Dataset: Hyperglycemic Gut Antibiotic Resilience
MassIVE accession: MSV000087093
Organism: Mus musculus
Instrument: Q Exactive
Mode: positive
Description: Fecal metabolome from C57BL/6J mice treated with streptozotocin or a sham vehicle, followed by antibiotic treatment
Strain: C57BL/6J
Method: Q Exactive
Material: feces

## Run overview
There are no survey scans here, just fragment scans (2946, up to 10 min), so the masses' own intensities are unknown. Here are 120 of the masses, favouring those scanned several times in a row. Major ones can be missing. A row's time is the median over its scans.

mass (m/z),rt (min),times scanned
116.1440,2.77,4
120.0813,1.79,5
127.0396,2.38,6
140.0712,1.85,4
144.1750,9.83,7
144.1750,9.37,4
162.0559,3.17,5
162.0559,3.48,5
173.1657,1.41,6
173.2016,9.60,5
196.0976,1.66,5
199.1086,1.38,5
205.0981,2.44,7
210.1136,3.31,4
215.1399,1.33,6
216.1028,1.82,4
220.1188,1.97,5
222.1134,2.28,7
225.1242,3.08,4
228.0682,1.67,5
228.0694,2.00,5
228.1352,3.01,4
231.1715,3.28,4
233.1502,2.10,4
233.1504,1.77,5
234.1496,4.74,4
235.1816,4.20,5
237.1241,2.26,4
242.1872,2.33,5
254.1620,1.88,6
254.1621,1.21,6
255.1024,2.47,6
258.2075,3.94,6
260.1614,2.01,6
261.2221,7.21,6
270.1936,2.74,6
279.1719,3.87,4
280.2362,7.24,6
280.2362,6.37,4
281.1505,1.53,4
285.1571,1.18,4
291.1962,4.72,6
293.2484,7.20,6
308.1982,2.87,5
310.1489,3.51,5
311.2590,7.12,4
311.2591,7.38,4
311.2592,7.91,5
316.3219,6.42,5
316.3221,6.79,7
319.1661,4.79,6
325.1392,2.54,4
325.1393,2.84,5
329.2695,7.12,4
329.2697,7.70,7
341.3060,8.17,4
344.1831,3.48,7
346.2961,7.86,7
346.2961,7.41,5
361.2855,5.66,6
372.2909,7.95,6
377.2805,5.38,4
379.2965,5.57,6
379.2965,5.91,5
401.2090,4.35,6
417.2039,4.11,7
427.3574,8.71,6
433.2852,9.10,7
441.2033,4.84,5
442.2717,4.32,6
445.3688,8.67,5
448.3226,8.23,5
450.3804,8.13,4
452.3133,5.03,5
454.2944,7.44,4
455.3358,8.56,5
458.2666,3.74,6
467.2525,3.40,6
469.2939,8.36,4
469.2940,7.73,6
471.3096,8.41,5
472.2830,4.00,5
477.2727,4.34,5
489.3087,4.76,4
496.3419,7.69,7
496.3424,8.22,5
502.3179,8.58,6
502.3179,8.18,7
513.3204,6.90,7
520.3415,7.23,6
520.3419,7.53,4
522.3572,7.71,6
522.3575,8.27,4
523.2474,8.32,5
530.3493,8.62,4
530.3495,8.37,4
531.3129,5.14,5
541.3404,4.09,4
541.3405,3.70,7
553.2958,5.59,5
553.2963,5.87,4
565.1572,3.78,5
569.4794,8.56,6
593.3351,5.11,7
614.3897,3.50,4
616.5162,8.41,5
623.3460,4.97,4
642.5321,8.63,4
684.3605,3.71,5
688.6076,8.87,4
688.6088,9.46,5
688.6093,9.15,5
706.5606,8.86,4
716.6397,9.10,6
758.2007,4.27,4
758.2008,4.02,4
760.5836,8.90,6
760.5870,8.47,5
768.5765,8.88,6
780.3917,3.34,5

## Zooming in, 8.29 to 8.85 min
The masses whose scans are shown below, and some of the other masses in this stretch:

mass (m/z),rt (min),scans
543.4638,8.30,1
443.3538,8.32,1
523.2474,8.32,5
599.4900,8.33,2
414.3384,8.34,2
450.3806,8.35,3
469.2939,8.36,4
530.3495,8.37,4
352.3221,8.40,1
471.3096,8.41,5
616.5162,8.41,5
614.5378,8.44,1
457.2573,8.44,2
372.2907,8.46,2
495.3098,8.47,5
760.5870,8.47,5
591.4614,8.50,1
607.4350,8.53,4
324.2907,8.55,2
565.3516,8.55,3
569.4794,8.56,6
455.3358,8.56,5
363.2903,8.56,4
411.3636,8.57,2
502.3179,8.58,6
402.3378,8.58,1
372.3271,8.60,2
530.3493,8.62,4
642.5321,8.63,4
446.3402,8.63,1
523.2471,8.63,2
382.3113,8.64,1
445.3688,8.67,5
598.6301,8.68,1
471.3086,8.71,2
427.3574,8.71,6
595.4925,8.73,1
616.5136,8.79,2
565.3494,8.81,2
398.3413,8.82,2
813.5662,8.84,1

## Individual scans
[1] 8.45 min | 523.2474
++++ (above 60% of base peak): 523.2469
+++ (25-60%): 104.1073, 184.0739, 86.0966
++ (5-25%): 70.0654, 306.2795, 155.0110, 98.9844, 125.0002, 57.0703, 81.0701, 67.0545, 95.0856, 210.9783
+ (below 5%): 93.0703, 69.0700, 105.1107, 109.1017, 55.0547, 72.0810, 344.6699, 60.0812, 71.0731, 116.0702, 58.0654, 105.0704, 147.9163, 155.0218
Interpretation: Low-mass fragments fit 116.0702 C5H10NO2+, 109.1017 C8H13+, 105.0704 C8H9+, 104.1073 C5H14NO+, 95.0856 C7H11+, 93.0703 C7H9+, 86.0966 C5H12N+, 81.0701 C6H9+, 72.0810 C4H10N+, 70.0654 C4H8N+, 69.0700 C5H9+, 67.0545 C5H7+, 60.0812 C3H10N+, 58.0654 C3H8N+, 57.0703 C4H9+, 55.0547 C4H7+. No confident formula. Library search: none.

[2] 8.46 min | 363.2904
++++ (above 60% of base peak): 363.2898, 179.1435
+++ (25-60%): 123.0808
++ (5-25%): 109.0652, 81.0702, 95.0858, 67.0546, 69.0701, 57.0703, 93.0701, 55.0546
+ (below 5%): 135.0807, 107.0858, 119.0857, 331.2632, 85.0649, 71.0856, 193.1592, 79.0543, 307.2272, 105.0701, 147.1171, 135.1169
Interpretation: Tentatively methyl 11-(3,4-dimethyl-5-pentylfuran-2-yl)undec-10-enoate, CCCCCc1oc(C=CCCCCCCCCC(=O)OC)c(C)c1C or a related isomer (C23H38O3, [M+H]+).
Peaks:
55.0546 C4H7+
57.0703 C4H9+
67.0546 C5H7+
69.0701 C5H9+
71.0856 C5H11+
81.0702 C6H9+
85.0649 C5H9O+
93.0701 C7H9+
95.0858 C7H11+
107.0858 C8H11+
109.0652 C7H9O+
119.0857 C9H11+
123.0808 C8H11O+
135.0807 C9H11O+
179.1435 C12H19O+ loss of C11H20O2
331.2632 C22H35O2+ loss of CH4O
363.2898 C23H39O3+ (precursor)

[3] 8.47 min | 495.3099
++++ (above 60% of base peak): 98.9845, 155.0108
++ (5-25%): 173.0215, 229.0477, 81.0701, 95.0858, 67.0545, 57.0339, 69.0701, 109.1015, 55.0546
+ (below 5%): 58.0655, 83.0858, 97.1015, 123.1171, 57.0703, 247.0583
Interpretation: Ion C24H48O8P+, likely [M+H]+ of C24H47O8P; structure open.
Peaks:
55.0546 C4H7+
57.0339 C3H5O+
67.0545 C5H7+
69.0701 C5H9+
81.0701 C6H9+
83.0858 C6H11+
95.0858 C7H11+
97.1015 C7H13+
98.9845 H4O4P+
109.1015 C8H13+
155.0108 C3H8O5P+
173.0215 C3H10O6P+
229.0477 C6H14O7P+

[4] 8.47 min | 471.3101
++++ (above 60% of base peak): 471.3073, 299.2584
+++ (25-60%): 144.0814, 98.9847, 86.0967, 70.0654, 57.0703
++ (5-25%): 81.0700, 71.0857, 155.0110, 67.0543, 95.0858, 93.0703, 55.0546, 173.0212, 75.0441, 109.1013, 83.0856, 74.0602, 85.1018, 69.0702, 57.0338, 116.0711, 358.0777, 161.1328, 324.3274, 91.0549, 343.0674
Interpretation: Low-mass fragments fit 161.1328 C12H17+, 144.0814 C10H10N+, 116.0711 C5H10NO2+, 109.1013 C8H13+, 95.0858 C7H11+, 93.0703 C7H9+, 91.0549 C7H7+, 86.0967 C5H12N+, 85.1018 C6H13+, 83.0856 C6H11+, 81.0700 C6H9+, 75.0441 C3H7O2+, 74.0602 C3H8NO+, 71.0857 C5H11+, 70.0654 C4H8N+, 69.0702 C5H9+, 67.0543 C5H7+, 57.0703 C4H9+, 57.0338 C3H5O+, 55.0546 C4H7+. No confident formula. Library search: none.

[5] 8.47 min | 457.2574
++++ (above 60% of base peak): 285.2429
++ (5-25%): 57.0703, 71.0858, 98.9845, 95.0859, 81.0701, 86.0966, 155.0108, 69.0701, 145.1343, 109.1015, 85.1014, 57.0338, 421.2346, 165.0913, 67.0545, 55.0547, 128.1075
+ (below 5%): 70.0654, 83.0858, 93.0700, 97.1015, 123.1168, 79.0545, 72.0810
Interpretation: Low-mass fragments fit 145.1343 C7H17N2O+, 128.1075 C7H14NO+, 109.1015 C8H13+, 95.0859 C7H11+, 86.0966 C5H12N+, 85.1014 C6H13+, 81.0701 C6H9+, 71.0858 C5H11+, 69.0701 C5H9+, 67.0545 C5H7+, 57.0703 C4H9+, 57.0338 C3H5O+, 55.0547 C4H7+. No confident formula. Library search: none.

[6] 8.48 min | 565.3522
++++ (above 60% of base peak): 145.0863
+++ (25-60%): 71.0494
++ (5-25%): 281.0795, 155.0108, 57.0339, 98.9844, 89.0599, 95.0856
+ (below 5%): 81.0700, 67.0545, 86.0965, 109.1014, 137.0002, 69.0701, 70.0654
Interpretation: Tentative composition C28H54O9P+.
Peaks:
57.0339 C3H5O+
71.0494 C4H7O+
81.0700 C6H9+
89.0599 C4H9O2+
95.0856 C7H11+
98.9844 H4O4P+
145.0863 C7H13O3+
155.0108 C3H8O5P+
281.0795 C10H18O7P+

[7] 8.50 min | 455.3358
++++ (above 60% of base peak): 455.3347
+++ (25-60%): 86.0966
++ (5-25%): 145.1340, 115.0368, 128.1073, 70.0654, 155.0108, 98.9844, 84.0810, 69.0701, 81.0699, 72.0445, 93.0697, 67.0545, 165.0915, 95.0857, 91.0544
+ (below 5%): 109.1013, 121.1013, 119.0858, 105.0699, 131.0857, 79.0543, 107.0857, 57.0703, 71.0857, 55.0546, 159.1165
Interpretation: Low-mass fragments fit 159.1165 C12H15+, 145.1340 C7H17N2O+, 131.0857 C10H11+, 128.1073 C7H14NO+, 121.1013 C9H13+, 119.0858 C9H11+, 109.1013 C8H13+, 107.0857 C8H11+, 105.0699 C8H9+, 95.0857 C7H11+, 93.0697 C7H9+, 91.0544 C7H7+, 86.0966 C5H12N+, 84.0810 C5H10N+, 81.0699 C6H9+, 79.0543 C6H7+, 72.0445 C3H6NO+, 71.0857 C5H11+, 70.0654 C4H8N+, 69.0701 C5H9+, 67.0545 C5H7+, 57.0703 C4H9+, 55.0546 C4H7+. No confident formula. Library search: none.

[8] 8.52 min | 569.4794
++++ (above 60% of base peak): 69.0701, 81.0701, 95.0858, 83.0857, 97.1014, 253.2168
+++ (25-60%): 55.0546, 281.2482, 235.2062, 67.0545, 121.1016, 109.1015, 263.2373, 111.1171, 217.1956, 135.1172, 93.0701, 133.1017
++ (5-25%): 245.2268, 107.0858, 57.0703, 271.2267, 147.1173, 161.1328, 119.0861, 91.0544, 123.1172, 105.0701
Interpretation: Tentative composition C34H65O6+.
Peaks:
55.0546 C4H7+
57.0703 C4H9+
67.0545 C5H7+
69.0701 C5H9+
81.0701 C6H9+
83.0857 C6H11+
91.0544 C7H7+
93.0701 C7H9+
95.0858 C7H11+
97.1014 C7H13+
105.0701 C8H9+
107.0858 C8H11+
109.1015 C8H13+
111.1171 C8H15+
119.0861 C9H11+
121.1016 C9H13+
123.1172 C9H15+
133.1017 C10H13+
135.1172 C10H15+
147.1173 C11H15+
161.1328 C12H17+
217.1956 C16H25+
235.2062 C16H27O+
245.2268 C18H29+
253.2168 C16H29O2+
263.2373 C18H31O+
271.2267 C16H31O3+
281.2482 C18H33O2+

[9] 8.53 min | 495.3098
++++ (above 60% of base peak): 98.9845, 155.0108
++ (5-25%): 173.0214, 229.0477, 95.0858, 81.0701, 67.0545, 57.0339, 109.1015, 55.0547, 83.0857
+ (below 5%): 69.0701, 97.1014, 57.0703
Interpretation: Ion C24H48O8P+, likely [M+H]+ of C24H47O8P; structure open.
Peaks:
55.0547 C4H7+
57.0339 C3H5O+
67.0545 C5H7+
69.0701 C5H9+
81.0701 C6H9+
83.0857 C6H11+
95.0858 C7H11+
97.1014 C7H13+
98.9845 H4O4P+
109.1015 C8H13+
155.0108 C3H8O5P+
173.0214 C3H10O6P+
229.0477 C6H14O7P+

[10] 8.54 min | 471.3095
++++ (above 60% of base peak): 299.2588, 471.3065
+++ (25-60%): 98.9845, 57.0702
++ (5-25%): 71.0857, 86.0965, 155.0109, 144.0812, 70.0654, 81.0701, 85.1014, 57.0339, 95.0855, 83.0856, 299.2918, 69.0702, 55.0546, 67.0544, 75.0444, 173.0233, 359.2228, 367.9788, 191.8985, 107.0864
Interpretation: Low-mass fragments fit 144.0812 C10H10N+, 107.0864 C8H11+, 95.0855 C7H11+, 86.0965 C5H12N+, 85.1014 C6H13+, 83.0856 C6H11+, 81.0701 C6H9+, 75.0444 C3H7O2+, 71.0857 C5H11+, 70.0654 C4H8N+, 69.0702 C5H9+, 67.0544 C5H7+, 57.0702 C4H9+, 57.0339 C3H5O+, 55.0546 C4H7+. No confident formula. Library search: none.

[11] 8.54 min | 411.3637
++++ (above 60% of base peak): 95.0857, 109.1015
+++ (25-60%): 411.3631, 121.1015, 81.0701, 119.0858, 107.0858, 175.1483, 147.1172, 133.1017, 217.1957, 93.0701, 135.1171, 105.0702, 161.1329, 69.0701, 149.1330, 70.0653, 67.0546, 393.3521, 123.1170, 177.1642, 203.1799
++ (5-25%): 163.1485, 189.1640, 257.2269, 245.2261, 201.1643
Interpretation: Mass differences fit H2O to 393.3521. Low-mass fragments fit 163.1485 C12H19+, 161.1329 C12H17+, 149.1330 C11H17+, 147.1172 C11H15+, 135.1171 C10H15+, 133.1017 C10H13+, 123.1170 C9H15+, 121.1015 C9H13+, 119.0858 C9H11+, 109.1015 C8H13+, 107.0858 C8H11+, 105.0702 C8H9+, 95.0857 C7H11+, 93.0701 C7H9+, 81.0701 C6H9+, 70.0653 C4H8N+, 69.0701 C5H9+, 67.0546 C5H7+. No confident formula. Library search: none.

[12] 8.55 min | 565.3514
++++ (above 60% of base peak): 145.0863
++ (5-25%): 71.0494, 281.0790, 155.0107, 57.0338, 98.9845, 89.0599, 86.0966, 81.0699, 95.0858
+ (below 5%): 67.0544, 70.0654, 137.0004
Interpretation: Tentative composition C28H54O9P+.
Peaks:
57.0338 C3H5O+
67.0544 C5H7+
71.0494 C4H7O+
81.0699 C6H9+
89.0599 C4H9O2+
95.0858 C7H11+
98.9845 H4O4P+
145.0863 C7H13O3+
155.0107 C3H8O5P+
281.0790 C10H18O7P+

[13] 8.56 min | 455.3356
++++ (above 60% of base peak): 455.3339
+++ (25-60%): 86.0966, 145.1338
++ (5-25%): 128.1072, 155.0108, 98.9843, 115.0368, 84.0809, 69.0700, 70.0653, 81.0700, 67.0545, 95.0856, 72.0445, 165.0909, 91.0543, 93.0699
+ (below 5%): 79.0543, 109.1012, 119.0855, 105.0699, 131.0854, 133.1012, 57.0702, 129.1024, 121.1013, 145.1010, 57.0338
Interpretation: Low-mass fragments fit 145.1338 C7H17N2O+, 145.1010 C11H13+, 133.1012 C10H13+, 131.0854 C10H11+, 129.1024 C6H13N2O+, 128.1072 C7H14NO+, 121.1013 C9H13+, 119.0855 C9H11+, 109.1012 C8H13+, 105.0699 C8H9+, 95.0856 C7H11+, 93.0699 C7H9+, 91.0543 C7H7+, 86.0966 C5H12N+, 84.0809 C5H10N+, 81.0700 C6H9+, 79.0543 C6H7+, 72.0445 C3H6NO+, 70.0653 C4H8N+, 69.0700 C5H9+, 67.0545 C5H7+, 57.0702 C4H9+, 57.0338 C3H5O+. No confident formula. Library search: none.

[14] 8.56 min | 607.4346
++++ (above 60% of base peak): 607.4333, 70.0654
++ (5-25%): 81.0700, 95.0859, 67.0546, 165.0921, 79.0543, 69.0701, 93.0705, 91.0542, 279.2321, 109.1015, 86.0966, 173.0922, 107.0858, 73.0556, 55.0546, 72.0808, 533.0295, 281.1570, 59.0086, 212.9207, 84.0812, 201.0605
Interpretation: Low-mass fragments fit 173.0922 C7H13N2O3+, 165.0921 C10H13O2+, 109.1015 C8H13+, 107.0858 C8H11+, 95.0859 C7H11+, 93.0705 C7H9+, 91.0542 C7H7+, 86.0966 C5H12N+, 84.0812 C5H10N+, 81.0700 C6H9+, 79.0543 C6H7+, 72.0808 C4H10N+, 70.0654 C4H8N+, 69.0701 C5H9+, 67.0546 C5H7+, 55.0546 C4H7+. Ranked ion formulas (unconfirmed): C34H59N2O7+ 0.35. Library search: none.

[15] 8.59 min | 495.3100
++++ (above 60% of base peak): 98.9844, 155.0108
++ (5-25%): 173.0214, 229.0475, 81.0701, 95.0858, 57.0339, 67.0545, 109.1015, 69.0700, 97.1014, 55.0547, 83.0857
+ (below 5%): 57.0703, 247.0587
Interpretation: Ion C24H48O8P+, likely [M+H]+ of C24H47O8P; structure open.
Peaks:
55.0547 C4H7+
57.0339 C3H5O+
67.0545 C5H7+
69.0700 C5H9+
81.0701 C6H9+
83.0857 C6H11+
95.0858 C7H11+
97.1014 C7H13+
98.9844 H4O4P+
109.1015 C8H13+
155.0108 C3H8O5P+
173.0214 C3H10O6P+
229.0475 C6H14O7P+

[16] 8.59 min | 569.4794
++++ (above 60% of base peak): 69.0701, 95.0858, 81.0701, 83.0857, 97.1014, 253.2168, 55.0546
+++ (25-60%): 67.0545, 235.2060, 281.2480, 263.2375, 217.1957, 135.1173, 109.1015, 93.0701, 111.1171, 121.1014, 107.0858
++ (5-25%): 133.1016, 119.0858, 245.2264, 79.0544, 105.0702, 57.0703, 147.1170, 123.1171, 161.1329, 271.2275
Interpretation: Tentative composition C34H65O6+.
Peaks:
55.0546 C4H7+
57.0703 C4H9+
67.0545 C5H7+
69.0701 C5H9+
79.0544 C6H7+
81.0701 C6H9+
83.0857 C6H11+
93.0701 C7H9+
95.0858 C7H11+
97.1014 C7H13+
105.0702 C8H9+
107.0858 C8H11+
109.1015 C8H13+
111.1171 C8H15+
119.0858 C9H11+
121.1014 C9H13+
123.1171 C9H15+
133.1016 C10H13+
135.1173 C10H15+
147.1170 C11H15+
161.1329 C12H17+
217.1957 C16H25+
235.2060 C16H27O+
245.2264 C18H29+
253.2168 C16H29O2+
263.2375 C18H31O+
271.2275 C16H31O3+
281.2480 C18H33O2+

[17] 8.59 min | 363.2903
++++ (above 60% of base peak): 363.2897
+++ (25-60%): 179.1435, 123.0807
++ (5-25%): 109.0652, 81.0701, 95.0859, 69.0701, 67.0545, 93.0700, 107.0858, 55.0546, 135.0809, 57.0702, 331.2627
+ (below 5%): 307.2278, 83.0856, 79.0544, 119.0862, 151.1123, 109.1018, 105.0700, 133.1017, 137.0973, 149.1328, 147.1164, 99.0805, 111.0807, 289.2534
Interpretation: Tentatively methyl 11-(3,4-dimethyl-5-pentylfuran-2-yl)undec-10-enoate, CCCCCc1oc(C=CCCCCCCCCC(=O)OC)c(C)c1C or a related isomer (C23H38O3, [M+H]+). Class: Fatty Acyls.
Peaks:
55.0546 C4H7+
57.0702 C4H9+
67.0545 C5H7+
69.0701 C5H9+
79.0544 C6H7+
81.0701 C6H9+
83.0856 C6H11+
93.0700 C7H9+
95.0859 C7H11+
99.0805 C6H11O+
105.0700 C8H9+
107.0858 C8H11+
109.0652 C7H9O+
109.1018 C8H13+
119.0862 C9H11+
123.0807 C8H11O+
133.1017 C10H13+
135.0809 C9H11O+
137.0973 C9H13O+
147.1164 C11H15+
149.1328 C11H17+
151.1123 C10H15O+
179.1435 C12H19O+ loss of C11H20O2
307.2278 C19H31O3+ loss of C4H8
331.2627 C22H35O2+ loss of CH4O
363.2897 C23H39O3+ (precursor)

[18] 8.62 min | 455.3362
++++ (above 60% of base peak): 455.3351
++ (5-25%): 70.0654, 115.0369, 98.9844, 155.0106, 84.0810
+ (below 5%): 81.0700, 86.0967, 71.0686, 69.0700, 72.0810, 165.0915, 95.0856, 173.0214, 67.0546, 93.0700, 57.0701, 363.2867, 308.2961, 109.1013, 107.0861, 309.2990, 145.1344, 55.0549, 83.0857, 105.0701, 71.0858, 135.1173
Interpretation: Low-mass fragments fit 145.1344 C7H17N2O+, 135.1173 C10H15+, 109.1013 C8H13+, 107.0861 C8H11+, 105.0701 C8H9+, 95.0856 C7H11+, 93.0700 C7H9+, 86.0967 C5H12N+, 84.0810 C5H10N+, 83.0857 C6H11+, 81.0700 C6H9+, 72.0810 C4H10N+, 71.0858 C5H11+, 70.0654 C4H8N+, 69.0700 C5H9+, 67.0546 C5H7+, 57.0701 C4H9+, 55.0549 C4H7+. No confident formula. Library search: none.

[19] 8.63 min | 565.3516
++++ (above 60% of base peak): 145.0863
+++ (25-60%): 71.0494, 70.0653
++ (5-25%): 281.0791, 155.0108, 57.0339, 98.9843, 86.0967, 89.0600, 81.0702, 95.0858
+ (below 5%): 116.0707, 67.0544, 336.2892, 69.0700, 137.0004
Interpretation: Low-mass fragments fit 145.0863 C7H13O3+, 95.0858 C7H11+, 89.0600 C4H9O2+, 86.0967 C5H12N+, 81.0702 C6H9+, 71.0494 C4H7O+, 70.0653 C4H8N+, 57.0339 C3H5O+. No confident formula. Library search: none.

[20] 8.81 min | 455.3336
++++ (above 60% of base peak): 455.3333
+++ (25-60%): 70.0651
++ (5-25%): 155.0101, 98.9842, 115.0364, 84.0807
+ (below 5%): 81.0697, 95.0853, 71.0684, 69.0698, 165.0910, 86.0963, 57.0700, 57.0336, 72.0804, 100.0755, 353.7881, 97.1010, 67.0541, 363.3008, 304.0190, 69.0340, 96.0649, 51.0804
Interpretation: Low-mass fragments fit 97.1010 C7H13+, 95.0853 C7H11+, 86.0963 C5H12N+, 84.0807 C5H10N+, 81.0697 C6H9+, 72.0804 C4H10N+, 70.0651 C4H8N+, 69.0698 C5H9+, 69.0340 C4H5O+, 67.0541 C5H7+, 57.0700 C4H9+, 57.0336 C3H5O+. No confident formula. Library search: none.

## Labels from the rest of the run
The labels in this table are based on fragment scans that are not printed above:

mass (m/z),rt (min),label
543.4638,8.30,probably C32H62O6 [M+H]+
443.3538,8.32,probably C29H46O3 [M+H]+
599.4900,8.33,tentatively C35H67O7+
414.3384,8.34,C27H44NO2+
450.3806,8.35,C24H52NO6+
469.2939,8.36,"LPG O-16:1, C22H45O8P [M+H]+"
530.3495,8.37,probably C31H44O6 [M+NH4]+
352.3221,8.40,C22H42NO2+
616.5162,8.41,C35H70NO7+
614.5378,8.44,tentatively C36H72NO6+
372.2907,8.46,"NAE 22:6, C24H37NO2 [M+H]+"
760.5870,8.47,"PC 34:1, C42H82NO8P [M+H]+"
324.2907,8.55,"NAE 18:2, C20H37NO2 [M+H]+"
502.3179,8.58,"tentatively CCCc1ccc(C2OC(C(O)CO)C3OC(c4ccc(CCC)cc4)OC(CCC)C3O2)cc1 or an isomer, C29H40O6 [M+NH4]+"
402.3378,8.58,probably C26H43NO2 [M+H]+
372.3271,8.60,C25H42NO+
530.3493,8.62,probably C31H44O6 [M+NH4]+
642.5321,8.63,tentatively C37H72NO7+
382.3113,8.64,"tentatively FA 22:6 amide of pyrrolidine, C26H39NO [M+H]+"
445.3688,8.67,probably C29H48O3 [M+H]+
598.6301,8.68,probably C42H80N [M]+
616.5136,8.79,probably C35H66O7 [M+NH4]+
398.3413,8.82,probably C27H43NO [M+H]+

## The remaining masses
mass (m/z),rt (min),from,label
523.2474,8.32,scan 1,unknown
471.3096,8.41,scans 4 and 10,unknown
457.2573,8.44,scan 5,unknown
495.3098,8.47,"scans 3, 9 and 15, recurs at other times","probably C24H47O8P [M+H]+ (perhaps background, or a peak's tail)"
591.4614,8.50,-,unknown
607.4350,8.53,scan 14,unknown
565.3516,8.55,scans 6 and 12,tentatively C28H54O9P+
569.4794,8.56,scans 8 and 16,tentatively C34H65O6+
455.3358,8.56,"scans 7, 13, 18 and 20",unknown
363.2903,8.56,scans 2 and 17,"tentatively methyl 11-(3,4-dimethyl-5-pentylfuran-2-yl)undec-10-enoate or an isomer, C23H38O3 [M+H]+"
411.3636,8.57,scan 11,unknown
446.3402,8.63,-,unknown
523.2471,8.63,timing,probably [M+K]+ of the molecule that gives 502.3179 (C29H40O6)
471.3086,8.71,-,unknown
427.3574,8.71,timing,probably [M+H-H2O]+ of the molecule that gives 445.3688 (C29H48O3)
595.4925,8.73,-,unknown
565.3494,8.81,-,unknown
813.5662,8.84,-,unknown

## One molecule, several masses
- At 8.58 min, 2 masses probably come from one molecule, tentatively CCCc1ccc(C2OC(C(O)CO)C3OC(c4ccc(CCC)cc4)OC(CCC)C3O2)cc1 or an isomer (C29H40O6): 502.3179 [M+NH4]+ and 523.2471 [M+K]+.
- At 8.67 min, 2 masses probably come from one molecule, C29H48O3: 445.3688 [M+H]+ and 427.3574 [M+H-H2O]+.